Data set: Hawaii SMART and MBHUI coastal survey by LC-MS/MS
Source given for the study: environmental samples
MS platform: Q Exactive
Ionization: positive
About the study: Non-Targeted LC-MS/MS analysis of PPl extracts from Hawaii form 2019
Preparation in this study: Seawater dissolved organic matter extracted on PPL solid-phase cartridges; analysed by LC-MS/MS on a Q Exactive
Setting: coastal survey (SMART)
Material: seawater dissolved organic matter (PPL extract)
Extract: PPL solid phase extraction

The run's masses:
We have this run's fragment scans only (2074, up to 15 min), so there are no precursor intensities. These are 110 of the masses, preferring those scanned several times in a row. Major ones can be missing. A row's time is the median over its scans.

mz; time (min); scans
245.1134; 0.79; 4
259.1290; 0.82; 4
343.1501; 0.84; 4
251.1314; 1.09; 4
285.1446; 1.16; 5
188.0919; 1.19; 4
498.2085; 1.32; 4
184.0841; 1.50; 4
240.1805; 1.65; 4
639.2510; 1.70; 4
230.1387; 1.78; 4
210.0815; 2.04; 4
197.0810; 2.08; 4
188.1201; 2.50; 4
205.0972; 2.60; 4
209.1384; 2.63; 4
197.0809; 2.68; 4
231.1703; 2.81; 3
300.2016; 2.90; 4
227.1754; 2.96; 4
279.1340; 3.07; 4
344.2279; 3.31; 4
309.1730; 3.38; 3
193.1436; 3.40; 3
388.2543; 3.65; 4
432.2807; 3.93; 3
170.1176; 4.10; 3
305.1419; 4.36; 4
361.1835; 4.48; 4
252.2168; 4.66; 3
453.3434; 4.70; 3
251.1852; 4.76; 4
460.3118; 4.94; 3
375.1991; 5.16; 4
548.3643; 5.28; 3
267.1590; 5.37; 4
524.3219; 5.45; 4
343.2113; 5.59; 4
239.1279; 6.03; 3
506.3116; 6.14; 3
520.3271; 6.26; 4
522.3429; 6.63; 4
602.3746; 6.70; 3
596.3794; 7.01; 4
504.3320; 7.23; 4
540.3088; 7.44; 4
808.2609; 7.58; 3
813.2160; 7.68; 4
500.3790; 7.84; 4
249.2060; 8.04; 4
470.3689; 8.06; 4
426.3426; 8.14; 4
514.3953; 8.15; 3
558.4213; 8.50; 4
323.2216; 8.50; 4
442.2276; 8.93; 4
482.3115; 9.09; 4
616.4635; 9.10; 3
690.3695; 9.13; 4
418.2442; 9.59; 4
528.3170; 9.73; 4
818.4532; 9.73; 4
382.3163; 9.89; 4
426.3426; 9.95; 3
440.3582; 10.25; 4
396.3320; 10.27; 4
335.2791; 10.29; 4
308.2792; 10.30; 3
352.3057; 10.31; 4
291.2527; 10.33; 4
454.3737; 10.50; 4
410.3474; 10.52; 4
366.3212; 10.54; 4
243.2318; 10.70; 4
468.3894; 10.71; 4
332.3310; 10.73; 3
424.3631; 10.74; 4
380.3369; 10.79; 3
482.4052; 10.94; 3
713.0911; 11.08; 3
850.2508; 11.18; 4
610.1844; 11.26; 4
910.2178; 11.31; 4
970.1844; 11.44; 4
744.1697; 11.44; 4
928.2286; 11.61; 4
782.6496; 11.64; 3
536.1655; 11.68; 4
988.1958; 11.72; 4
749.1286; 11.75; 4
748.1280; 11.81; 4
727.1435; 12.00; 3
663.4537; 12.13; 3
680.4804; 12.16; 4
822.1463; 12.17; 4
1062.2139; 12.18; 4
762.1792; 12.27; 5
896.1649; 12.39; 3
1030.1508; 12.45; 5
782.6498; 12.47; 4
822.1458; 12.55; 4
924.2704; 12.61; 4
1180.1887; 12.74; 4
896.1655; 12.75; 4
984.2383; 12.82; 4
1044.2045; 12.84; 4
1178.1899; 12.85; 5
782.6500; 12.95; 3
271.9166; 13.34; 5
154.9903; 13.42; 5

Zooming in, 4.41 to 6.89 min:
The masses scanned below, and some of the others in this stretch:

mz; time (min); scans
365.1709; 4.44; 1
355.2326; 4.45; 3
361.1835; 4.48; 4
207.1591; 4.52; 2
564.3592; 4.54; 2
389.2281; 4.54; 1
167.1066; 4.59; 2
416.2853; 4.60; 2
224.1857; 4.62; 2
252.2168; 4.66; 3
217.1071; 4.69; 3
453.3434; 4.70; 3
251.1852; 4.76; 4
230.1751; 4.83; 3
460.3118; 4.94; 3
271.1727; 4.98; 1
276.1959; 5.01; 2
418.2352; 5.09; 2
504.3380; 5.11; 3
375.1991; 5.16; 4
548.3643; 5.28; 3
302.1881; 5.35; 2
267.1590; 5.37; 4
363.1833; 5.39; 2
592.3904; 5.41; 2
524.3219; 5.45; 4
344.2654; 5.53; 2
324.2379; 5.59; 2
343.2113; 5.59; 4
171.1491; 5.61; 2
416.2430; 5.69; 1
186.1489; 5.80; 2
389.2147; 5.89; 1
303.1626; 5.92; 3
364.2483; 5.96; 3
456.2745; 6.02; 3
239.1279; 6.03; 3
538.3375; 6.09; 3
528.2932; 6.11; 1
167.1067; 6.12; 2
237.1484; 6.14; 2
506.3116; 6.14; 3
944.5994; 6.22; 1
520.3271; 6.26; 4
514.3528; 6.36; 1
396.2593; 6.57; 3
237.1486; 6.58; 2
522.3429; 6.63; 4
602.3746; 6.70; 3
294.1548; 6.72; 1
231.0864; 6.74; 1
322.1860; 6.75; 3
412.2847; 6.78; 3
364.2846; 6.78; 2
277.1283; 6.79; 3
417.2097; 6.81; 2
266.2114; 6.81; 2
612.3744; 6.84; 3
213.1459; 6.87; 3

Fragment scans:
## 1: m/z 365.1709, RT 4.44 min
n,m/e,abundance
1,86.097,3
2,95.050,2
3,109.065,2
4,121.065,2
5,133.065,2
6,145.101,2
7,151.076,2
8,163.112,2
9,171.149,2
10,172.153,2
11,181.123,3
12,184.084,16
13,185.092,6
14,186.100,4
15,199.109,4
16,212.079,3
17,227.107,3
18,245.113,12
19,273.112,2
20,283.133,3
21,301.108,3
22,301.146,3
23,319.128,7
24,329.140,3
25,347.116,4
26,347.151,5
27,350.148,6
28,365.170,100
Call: Small ions: 171.149 C9H19N2O+, 163.112 C11H15O+, 145.101 C11H13+, 121.065 C8H9O+, 109.065 C7H9O+, 95.050 C6H7O+, 86.097 C5H12N+.

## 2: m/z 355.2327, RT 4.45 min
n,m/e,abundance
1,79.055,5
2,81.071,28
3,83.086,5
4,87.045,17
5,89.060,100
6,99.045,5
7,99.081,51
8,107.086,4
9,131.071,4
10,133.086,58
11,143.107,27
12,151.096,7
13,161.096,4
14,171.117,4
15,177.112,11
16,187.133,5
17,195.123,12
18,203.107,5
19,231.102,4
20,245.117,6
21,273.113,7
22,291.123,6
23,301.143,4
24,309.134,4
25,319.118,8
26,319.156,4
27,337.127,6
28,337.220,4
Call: Composition C16H35O8+; not identified further.
Assigned peaks:
  79.055 = C6H7+
  81.071 = C6H9+
  83.086 = C6H11+
  87.045 = C4H7O2+
  89.060 = C4H9O2+
  99.045 = C5H7O2+
  99.081 = C6H11O+
  107.086 = C8H11+
  131.071 = C6H11O3+
  133.086 = C6H13O3+
  143.107 = C8H15O2+
  151.096 = C6H15O4+
  177.112 = C8H17O4+
  187.133 = C10H19O3+
  195.123 = C8H19O5+

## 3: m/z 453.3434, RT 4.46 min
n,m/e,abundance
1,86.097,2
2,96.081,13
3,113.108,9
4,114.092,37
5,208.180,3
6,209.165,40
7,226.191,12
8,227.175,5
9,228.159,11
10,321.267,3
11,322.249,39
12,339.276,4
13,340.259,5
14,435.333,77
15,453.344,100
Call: Composition C24H45N4O4+; not identified further. Class: Lactams.
Assigned peaks:
  96.081 = C6H10N+
  113.108 = C6H13N2+
  114.092 = C6H12NO+
  209.165 = C12H21N2O+
  226.191 = C12H24N3O+
  227.175 = C12H23N2O2+
  228.159 = C12H22NO3+
  322.249 = C18H32N3O2+
  339.276 = C18H35N4O2+
  340.259 = C18H34N3O3+
  435.333 = C24H43N4O3+
  453.344 = C24H45N4O4+ (precursor)

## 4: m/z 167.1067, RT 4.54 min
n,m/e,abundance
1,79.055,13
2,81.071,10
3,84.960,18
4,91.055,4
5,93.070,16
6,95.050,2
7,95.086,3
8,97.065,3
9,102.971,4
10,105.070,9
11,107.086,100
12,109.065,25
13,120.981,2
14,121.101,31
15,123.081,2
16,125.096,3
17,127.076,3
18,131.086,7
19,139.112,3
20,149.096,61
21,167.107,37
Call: Composition C10H15O2+; not identified further.
Assigned peaks:
  79.055 = C6H7+
  81.071 = C6H9+
  91.055 = C7H7+
  93.070 = C7H9+
  105.070 = C8H9+
  107.086 = C8H11+
  109.065 = C7H9O+
  121.101 = C9H13+
  131.086 = C10H11+
  149.096 = C10H13O+
  167.107 = C10H15O2+ (precursor)

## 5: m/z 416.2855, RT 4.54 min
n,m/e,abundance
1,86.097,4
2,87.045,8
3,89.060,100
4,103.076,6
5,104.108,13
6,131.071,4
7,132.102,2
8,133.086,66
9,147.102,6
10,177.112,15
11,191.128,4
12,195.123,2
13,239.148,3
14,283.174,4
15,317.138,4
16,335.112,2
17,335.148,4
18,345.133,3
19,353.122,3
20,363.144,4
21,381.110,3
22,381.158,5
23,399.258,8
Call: Likely formula C18H38O9 ([M+NH4]+, ion C18H42NO9+). Class: Organooxygen compounds.
Assigned peaks:
  87.045 = C4H7O2+
  89.060 = C4H9O2+
  103.076 = C5H11O2+
  133.086 = C6H13O3+
  147.102 = C7H15O3+
  177.112 = C8H17O4+
  399.258 = C18H39O9+

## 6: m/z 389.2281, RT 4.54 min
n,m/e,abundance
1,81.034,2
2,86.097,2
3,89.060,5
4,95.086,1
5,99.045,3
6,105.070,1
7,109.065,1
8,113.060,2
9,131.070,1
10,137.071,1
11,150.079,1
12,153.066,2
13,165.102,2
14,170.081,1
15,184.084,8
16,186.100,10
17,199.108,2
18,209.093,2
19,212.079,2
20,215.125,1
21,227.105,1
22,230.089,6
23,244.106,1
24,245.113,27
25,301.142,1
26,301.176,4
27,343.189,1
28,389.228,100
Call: Tentative composition C18H33N2O7+.
Ranked candidates for C18H32N2O7 [M+H]+:
  COC(C(=O)NC1CCC(O)CN=C1O)C(O)C(O)C(O)C=CC(C)(C)C (38%)
  CCC(C)C=CC(O)C(O)C(O)C(OC)C(=O)NC1CCC(O)CNC1=O (4%)
  none of these (58%)
Assigned peaks:
  81.034 = C5H5O+
  86.097 = C5H12N+
  89.060 = C4H9O2+
  99.045 = C5H7O2+
  113.060 = C6H9O2+
  131.070 = C6H11O3+
  137.071 = C7H9N2O+
  153.066 = C7H9N2O2+
  165.102 = C9H13N2O+
  170.081 = C8H12NO3+
  184.084 = C8H12N2O3+•
  199.108 = C9H15N2O3+
  209.093 = C10H13N2O3+
  230.089 = C9H14N2O5+•
  245.113 = C10H17N2O5+
  301.176 = C14H25N2O5+
  389.228 = C18H33N2O7+ (precursor)

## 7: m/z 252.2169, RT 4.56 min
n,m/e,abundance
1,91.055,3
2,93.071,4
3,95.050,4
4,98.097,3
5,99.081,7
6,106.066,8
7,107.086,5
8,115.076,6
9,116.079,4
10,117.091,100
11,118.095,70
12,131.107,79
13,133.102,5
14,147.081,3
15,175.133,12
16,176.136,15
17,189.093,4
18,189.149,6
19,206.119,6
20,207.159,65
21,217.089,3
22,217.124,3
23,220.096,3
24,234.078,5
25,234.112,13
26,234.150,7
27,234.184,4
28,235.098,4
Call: Likely formula C12H26O4 ([M+NH4]+, ion C12H30NO4+).
Assigned peaks:
  99.081 = C6H11O+
  107.086 = C8H11+
  115.076 = C6H11O2+
  117.091 = C6H13O2+
  131.107 = C7H15O2+
  133.102 = C10H13+
  175.133 = C9H19O3+
  189.149 = C10H21O3+
  207.159 = C10H23O4+

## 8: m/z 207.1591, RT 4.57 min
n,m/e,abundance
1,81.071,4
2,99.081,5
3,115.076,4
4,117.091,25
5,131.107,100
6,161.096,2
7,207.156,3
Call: Composition C10H23O4+; not identified further. Class: Organooxygen compounds.
Assigned peaks:
  81.071 = C6H9+
  99.081 = C6H11O+
  117.091 = C6H13O2+
  131.107 = C7H15O2+

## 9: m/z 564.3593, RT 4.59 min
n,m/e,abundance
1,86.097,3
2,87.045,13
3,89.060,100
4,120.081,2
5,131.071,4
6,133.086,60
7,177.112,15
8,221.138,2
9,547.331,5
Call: [M+NH4]+, C24H50O13, OCCOCCOCCOCCOCCOCCOCCOCCOCCOCCOCCOCCO, dodecaethylene glycol [level 2]. Compound class: Organic oxygen compounds > Organooxygen compounds.
Assigned peaks:
  87.045 = C4H7O2+
  89.060 = C4H9O2+
  131.071 = C6H11O3+
  133.086 = C6H13O3+
  177.112 = C8H17O4+
  221.138 = C10H21O5+

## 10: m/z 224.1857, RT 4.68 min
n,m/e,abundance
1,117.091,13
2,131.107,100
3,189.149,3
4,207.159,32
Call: Likely formula C10H22O4 ([M+NH4]+, ion C10H26NO4+). Class: Organooxygen compounds.
Ranked candidates for C10H22O4 [M+NH4]+:
  COCC(C)OCC(C)OCC(C)O (8%)
  3-[3-(3-methoxypropoxy)propoxy]propan-1-ol, COCCCOCCCOCCCO (7%)
  1-[1-(2-methoxypropoxy)propan-2-yloxy]propan-2-ol, COC(C)COCC(C)OCC(C)O (7%)
  1-[2-(2-methoxypropoxy)propoxy]propan-2-ol, COC(C)COC(C)COCC(C)O (3%)
  none of these (75%)
Assigned peaks:
  117.091 = C6H13O2+
  131.107 = C7H15O2+
  207.159 = C10H23O4+

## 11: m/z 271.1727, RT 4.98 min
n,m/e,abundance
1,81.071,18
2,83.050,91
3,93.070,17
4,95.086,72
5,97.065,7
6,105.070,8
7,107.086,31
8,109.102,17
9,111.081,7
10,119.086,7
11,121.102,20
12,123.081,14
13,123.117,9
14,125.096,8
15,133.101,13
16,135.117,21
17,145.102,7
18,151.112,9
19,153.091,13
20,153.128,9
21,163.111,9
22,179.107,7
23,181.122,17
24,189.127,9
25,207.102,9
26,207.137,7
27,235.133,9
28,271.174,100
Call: Ranked ion formulas (unconfirmed): C15H27O2S+ 0.84. If C15H27O2S+: fragments: 189.127 C13H17O+, 181.122 C11H17O2+, 179.107 C11H15O2+, 163.111 C11H15O+, 153.128 C10H17O+, 153.091 C9H13O2+, 151.112 C10H15O+, 145.102 C11H13+, 135.117 C10H15+, 133.101 C10H13+, 125.096 C8H13O+, 123.117 C9H15+, 123.081 C8H11O+, 121.102 C9H13+, 119.086 C9H11+, 111.081 C7H11O+, 109.102 C8H13+, 107.086 C8H11+, 105.070 C8H9+, 97.065 C6H9O+, 95.086 C7H11+, 93.070 C7H9+, 83.050 C5H7O+, 81.071 C6H9+.

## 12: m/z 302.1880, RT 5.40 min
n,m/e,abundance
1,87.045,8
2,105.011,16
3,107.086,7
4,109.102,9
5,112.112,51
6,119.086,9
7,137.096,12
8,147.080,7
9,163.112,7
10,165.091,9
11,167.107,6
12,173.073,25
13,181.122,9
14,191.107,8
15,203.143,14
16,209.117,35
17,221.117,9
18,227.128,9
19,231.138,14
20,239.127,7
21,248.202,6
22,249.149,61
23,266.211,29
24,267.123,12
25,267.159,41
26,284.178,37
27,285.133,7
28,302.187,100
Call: Mass differences fit H2O to 284.178, HCl to 266.211. Small ions: 167.107 C10H15O2+, 163.112 C11H15O+, 137.096 C9H13O+, 119.086 C9H11+, 112.112 C7H14N+, 109.102 C8H13+, 107.086 C8H11+, 87.045 C4H7O2+.

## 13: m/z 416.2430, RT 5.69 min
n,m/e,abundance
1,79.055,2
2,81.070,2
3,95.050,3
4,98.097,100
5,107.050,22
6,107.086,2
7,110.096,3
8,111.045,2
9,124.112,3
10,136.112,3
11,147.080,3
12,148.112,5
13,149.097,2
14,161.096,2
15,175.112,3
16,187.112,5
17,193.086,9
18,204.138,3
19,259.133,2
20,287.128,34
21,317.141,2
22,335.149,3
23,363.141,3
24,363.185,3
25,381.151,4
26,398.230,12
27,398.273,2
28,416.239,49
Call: Likely formula C24H33NO5 ([M+H]+, ion C24H34NO5+).
Assigned peaks:
  98.097 = C6H12N+
  107.050 = C7H7O+
  148.112 = C10H14N+
  187.112 = C13H15O+
  193.086 = C11H13O3+
  287.128 = C17H19O4+
  416.239 = C24H34NO5+ (precursor)

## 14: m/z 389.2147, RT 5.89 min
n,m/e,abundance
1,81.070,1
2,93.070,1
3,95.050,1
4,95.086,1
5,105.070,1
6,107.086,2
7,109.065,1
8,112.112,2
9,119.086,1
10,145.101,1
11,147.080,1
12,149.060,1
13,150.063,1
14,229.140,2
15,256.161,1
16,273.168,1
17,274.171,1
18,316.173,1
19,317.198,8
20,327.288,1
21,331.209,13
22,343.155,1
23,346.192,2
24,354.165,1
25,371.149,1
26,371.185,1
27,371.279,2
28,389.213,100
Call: Tentative composition C17H34NaO8+. This ion alone may not settle the call.
Assigned peaks:
  81.070 = C6H9+
  93.070 = C7H9+
  95.050 = C6H7O+
  95.086 = C7H11+
  105.070 = C8H9+
  107.086 = C8H11+
  109.065 = C7H9O+
  119.086 = C9H11+
  145.101 = C11H13+
  147.080 = C10H11O+
  149.060 = C9H9O2+
  273.168 = C12H26NaO5+
  331.209 = C15H32NaO6+
  389.213 = C17H34NaO8+ (precursor)

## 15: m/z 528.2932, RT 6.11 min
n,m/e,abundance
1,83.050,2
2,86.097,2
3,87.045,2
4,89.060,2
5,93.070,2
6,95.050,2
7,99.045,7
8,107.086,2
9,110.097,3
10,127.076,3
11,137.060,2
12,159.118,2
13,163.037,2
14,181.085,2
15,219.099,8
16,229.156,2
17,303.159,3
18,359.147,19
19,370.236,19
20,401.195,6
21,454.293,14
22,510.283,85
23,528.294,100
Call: Tentative composition C28H43NNaO7+.
Assigned peaks:
  99.045 = C5H7O2+
  110.097 = C7H12N+
  219.099 = C11H16NaO3+
  359.147 = C18H24NaO6+
  370.236 = C21H33NNaO3+
  401.195 = C21H30NaO6+
  454.293 = C26H41NNaO4+
  510.283 = C28H41NNaO6+
  528.294 = C28H43NNaO7+ (precursor)

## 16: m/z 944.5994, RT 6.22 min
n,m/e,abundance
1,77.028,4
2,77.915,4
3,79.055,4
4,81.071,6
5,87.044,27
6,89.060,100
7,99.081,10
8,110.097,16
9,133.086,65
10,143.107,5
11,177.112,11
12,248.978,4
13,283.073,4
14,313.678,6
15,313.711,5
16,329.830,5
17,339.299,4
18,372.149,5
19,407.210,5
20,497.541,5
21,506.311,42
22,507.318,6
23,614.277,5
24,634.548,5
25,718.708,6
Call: Tentative composition C42H90NO21+.
Assigned peaks:
  79.055 = C6H7+
  81.071 = C6H9+
  87.044 = C4H7O2+
  89.060 = C4H9O2+
  99.081 = C6H11O+
  133.086 = C6H13O3+
  143.107 = C8H15O2+
  177.112 = C8H17O4+
  506.311 = C28H44NO7+
  507.318 = C25H47O10+

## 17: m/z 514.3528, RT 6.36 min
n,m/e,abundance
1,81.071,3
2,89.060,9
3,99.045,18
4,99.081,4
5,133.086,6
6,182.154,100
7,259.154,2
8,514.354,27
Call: Formula only (level 4): ion C31H48NO5+; adduct uncertain.
Assigned peaks:
  99.045 = C5H7O2+
  99.081 = C6H11O+
  182.154 = C11H20NO+
  514.354 = C31H48NO5+ (precursor)

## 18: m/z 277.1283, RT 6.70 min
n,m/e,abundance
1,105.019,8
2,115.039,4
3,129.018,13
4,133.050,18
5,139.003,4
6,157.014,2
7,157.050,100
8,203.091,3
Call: Triethyl citrate, C12H20O7, [M+H]+, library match (level 2). SMILES CCOC(=O)CC(O)(CC(=O)OCC)C(=O)OCC Regioisomers cannot be ruled out by MS2.
Assigned peaks:
  105.019 = C3H5O4+
  115.039 = C5H7O3+
  129.018 = C5H5O4+
  133.050 = C5H9O4+
  157.050 = C7H9O4+
  203.091 = C9H15O5+

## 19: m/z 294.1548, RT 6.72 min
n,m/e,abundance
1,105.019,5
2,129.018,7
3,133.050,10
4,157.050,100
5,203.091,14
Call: Elutes with scan 18, and the two masses fit one molecule, C12H20O7, as [M+H]+ there and [M+NH4]+ here. Putatively Triethyl citrate (C12H20O7, [M+NH4]+): CCOC(=O)CC(O)(CC(=O)OCC)C(=O)OCC. Compound class: Carboxylic acids and derivatives.
Assigned peaks:
  105.019 = C3H5O4+
  129.018 = C5H5O4+
  133.050 = C5H9O4+
  157.050 = C7H9O4+
  203.091 = C9H15O5+

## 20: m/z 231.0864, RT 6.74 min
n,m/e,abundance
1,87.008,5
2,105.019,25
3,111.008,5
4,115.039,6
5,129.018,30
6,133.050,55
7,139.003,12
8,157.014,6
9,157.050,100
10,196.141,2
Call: Likely formula C10H14O6 ([M+H]+, ion C10H15O6+).
Ranked candidates:
  5-ethoxy-3-ethoxycarbonyl-3-hydroxy-5-oxopentanoic acid, CCOC(=O)CC(O)(CC(=O)O)C(=O)OCC as [M+H-H2O]+ (7%)
  CCOC(=O)CC(=O)CC(=O)C(=O)OCC as [M+H]+ (in silico) (6%)
  CCOC(=O)CC(O)(CC(=O)OCC)C(=O)O as [M+H-H2O]+ (5%)
  none of these (82%)
Assigned peaks:
  87.008 = C3H3O3+
  105.019 = C3H5O4+
  111.008 = C5H3O3+
  115.039 = C5H7O3+
  129.018 = C5H5O4+
  133.050 = C5H9O4+
  157.014 = C6H5O5+
  157.050 = C7H9O4+

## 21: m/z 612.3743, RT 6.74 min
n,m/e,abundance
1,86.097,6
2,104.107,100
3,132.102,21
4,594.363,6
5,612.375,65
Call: Formula only (level 4): ion C32H54NO10+; adduct uncertain.
Assigned peaks:
  86.097 = C5H12N+
  104.107 = C5H14NO+
  132.102 = C6H14NO2+
  594.363 = C32H52NO9+
  612.375 = C32H54NO10+ (precursor)

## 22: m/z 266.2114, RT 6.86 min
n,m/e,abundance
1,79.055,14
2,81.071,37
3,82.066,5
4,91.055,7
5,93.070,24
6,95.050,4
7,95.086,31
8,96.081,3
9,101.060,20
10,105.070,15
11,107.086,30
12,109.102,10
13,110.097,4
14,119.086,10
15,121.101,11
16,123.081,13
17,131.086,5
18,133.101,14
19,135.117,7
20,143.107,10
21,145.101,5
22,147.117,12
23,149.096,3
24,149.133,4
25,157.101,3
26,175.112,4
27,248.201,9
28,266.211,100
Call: Composition C16H28NO2+; not identified further.
Assigned peaks:
  79.055 = C6H7+
  81.071 = C6H9+
  82.066 = C5H8N+
  91.055 = C7H7+
  93.070 = C7H9+
  95.050 = C6H7O+
  95.086 = C7H11+
  96.081 = C6H10N+
  101.060 = C5H9O2+
  105.070 = C8H9+
  107.086 = C8H11+
  109.102 = C8H13+
  110.097 = C7H12N+
  119.086 = C9H11+
  121.101 = C9H13+
  123.081 = C8H11O+
  131.086 = C10H11+
  133.101 = C10H13+
  135.117 = C10H15+
  143.107 = C8H15O2+
  145.101 = C11H13+
  147.117 = C11H15+
  149.096 = C10H13O+
  149.133 = C11H17+
  248.201 = C16H26NO+
  266.211 = C16H28NO2+ (precursor)

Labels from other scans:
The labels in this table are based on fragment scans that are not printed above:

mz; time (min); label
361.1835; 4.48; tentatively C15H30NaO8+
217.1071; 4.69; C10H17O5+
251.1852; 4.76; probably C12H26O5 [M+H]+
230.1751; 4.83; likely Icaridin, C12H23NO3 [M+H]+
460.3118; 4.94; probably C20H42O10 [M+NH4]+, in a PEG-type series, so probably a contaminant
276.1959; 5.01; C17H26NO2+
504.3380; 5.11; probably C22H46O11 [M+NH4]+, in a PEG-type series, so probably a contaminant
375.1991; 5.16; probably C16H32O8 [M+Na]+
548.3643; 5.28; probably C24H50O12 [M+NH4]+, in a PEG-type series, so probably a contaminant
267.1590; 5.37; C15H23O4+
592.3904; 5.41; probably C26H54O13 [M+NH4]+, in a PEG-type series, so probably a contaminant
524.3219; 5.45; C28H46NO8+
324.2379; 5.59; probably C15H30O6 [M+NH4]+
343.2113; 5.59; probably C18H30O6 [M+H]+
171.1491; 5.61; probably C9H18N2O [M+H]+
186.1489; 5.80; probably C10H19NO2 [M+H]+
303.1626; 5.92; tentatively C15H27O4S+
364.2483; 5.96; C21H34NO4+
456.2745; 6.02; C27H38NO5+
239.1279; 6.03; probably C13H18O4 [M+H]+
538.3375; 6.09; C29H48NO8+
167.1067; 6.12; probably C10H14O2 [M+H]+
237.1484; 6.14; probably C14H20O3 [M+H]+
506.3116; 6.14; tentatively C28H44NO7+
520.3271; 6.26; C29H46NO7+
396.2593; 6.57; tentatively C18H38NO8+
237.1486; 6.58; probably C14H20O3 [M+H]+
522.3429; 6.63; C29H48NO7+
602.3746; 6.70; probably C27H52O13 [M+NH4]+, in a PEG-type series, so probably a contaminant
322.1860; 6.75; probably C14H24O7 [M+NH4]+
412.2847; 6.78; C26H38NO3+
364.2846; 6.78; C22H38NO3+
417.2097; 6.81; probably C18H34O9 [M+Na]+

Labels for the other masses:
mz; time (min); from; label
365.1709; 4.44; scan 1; unlabelled
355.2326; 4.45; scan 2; C16H35O8+, in a PEG-type series, so probably a contaminant
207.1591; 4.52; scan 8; C10H23O4+
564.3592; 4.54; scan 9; putatively dodecaethylene glycol, C24H50O13 [M+NH4]+, usually a lab contaminant
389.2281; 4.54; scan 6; tentatively C18H33N2O7+
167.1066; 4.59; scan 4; C10H15O2+
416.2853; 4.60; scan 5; probably C18H38O9 [M+NH4]+, in a PEG-type series, so probably a contaminant
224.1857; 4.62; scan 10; probably C10H22O4 [M+NH4]+
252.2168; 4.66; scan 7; probably C12H26O4 [M+NH4]+
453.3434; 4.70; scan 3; C24H45N4O4+
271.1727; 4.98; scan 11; unlabelled
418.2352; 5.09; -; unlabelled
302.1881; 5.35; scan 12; unlabelled
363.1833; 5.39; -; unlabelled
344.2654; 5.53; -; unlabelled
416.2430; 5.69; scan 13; probably C24H33NO5 [M+H]+
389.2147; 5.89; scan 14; tentatively C17H34NaO8+
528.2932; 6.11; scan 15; tentatively C28H43NNaO7+
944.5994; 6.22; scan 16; tentatively C42H90NO21+, in a PEG-type series, so probably a contaminant
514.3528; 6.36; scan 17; C31H48NO5+
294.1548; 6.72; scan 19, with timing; probably [M+NH4]+ of the molecule that gives 277.1283 (putatively Triethyl citrate), usually a lab contaminant
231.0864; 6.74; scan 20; probably C10H14O6 [M+H]+
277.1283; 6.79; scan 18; putatively Triethyl citrate, C12H20O7 [M+H]+, usually a lab contaminant
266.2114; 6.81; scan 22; C16H28NO2+
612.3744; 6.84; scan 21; C32H54NO10+
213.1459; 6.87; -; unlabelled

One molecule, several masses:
- At 6.79 min, 2 masses probably come from one molecule, putatively Triethyl citrate (C12H20O7), usually a lab contaminant: 277.1283 [M+H]+ and 294.1548 [M+NH4]+.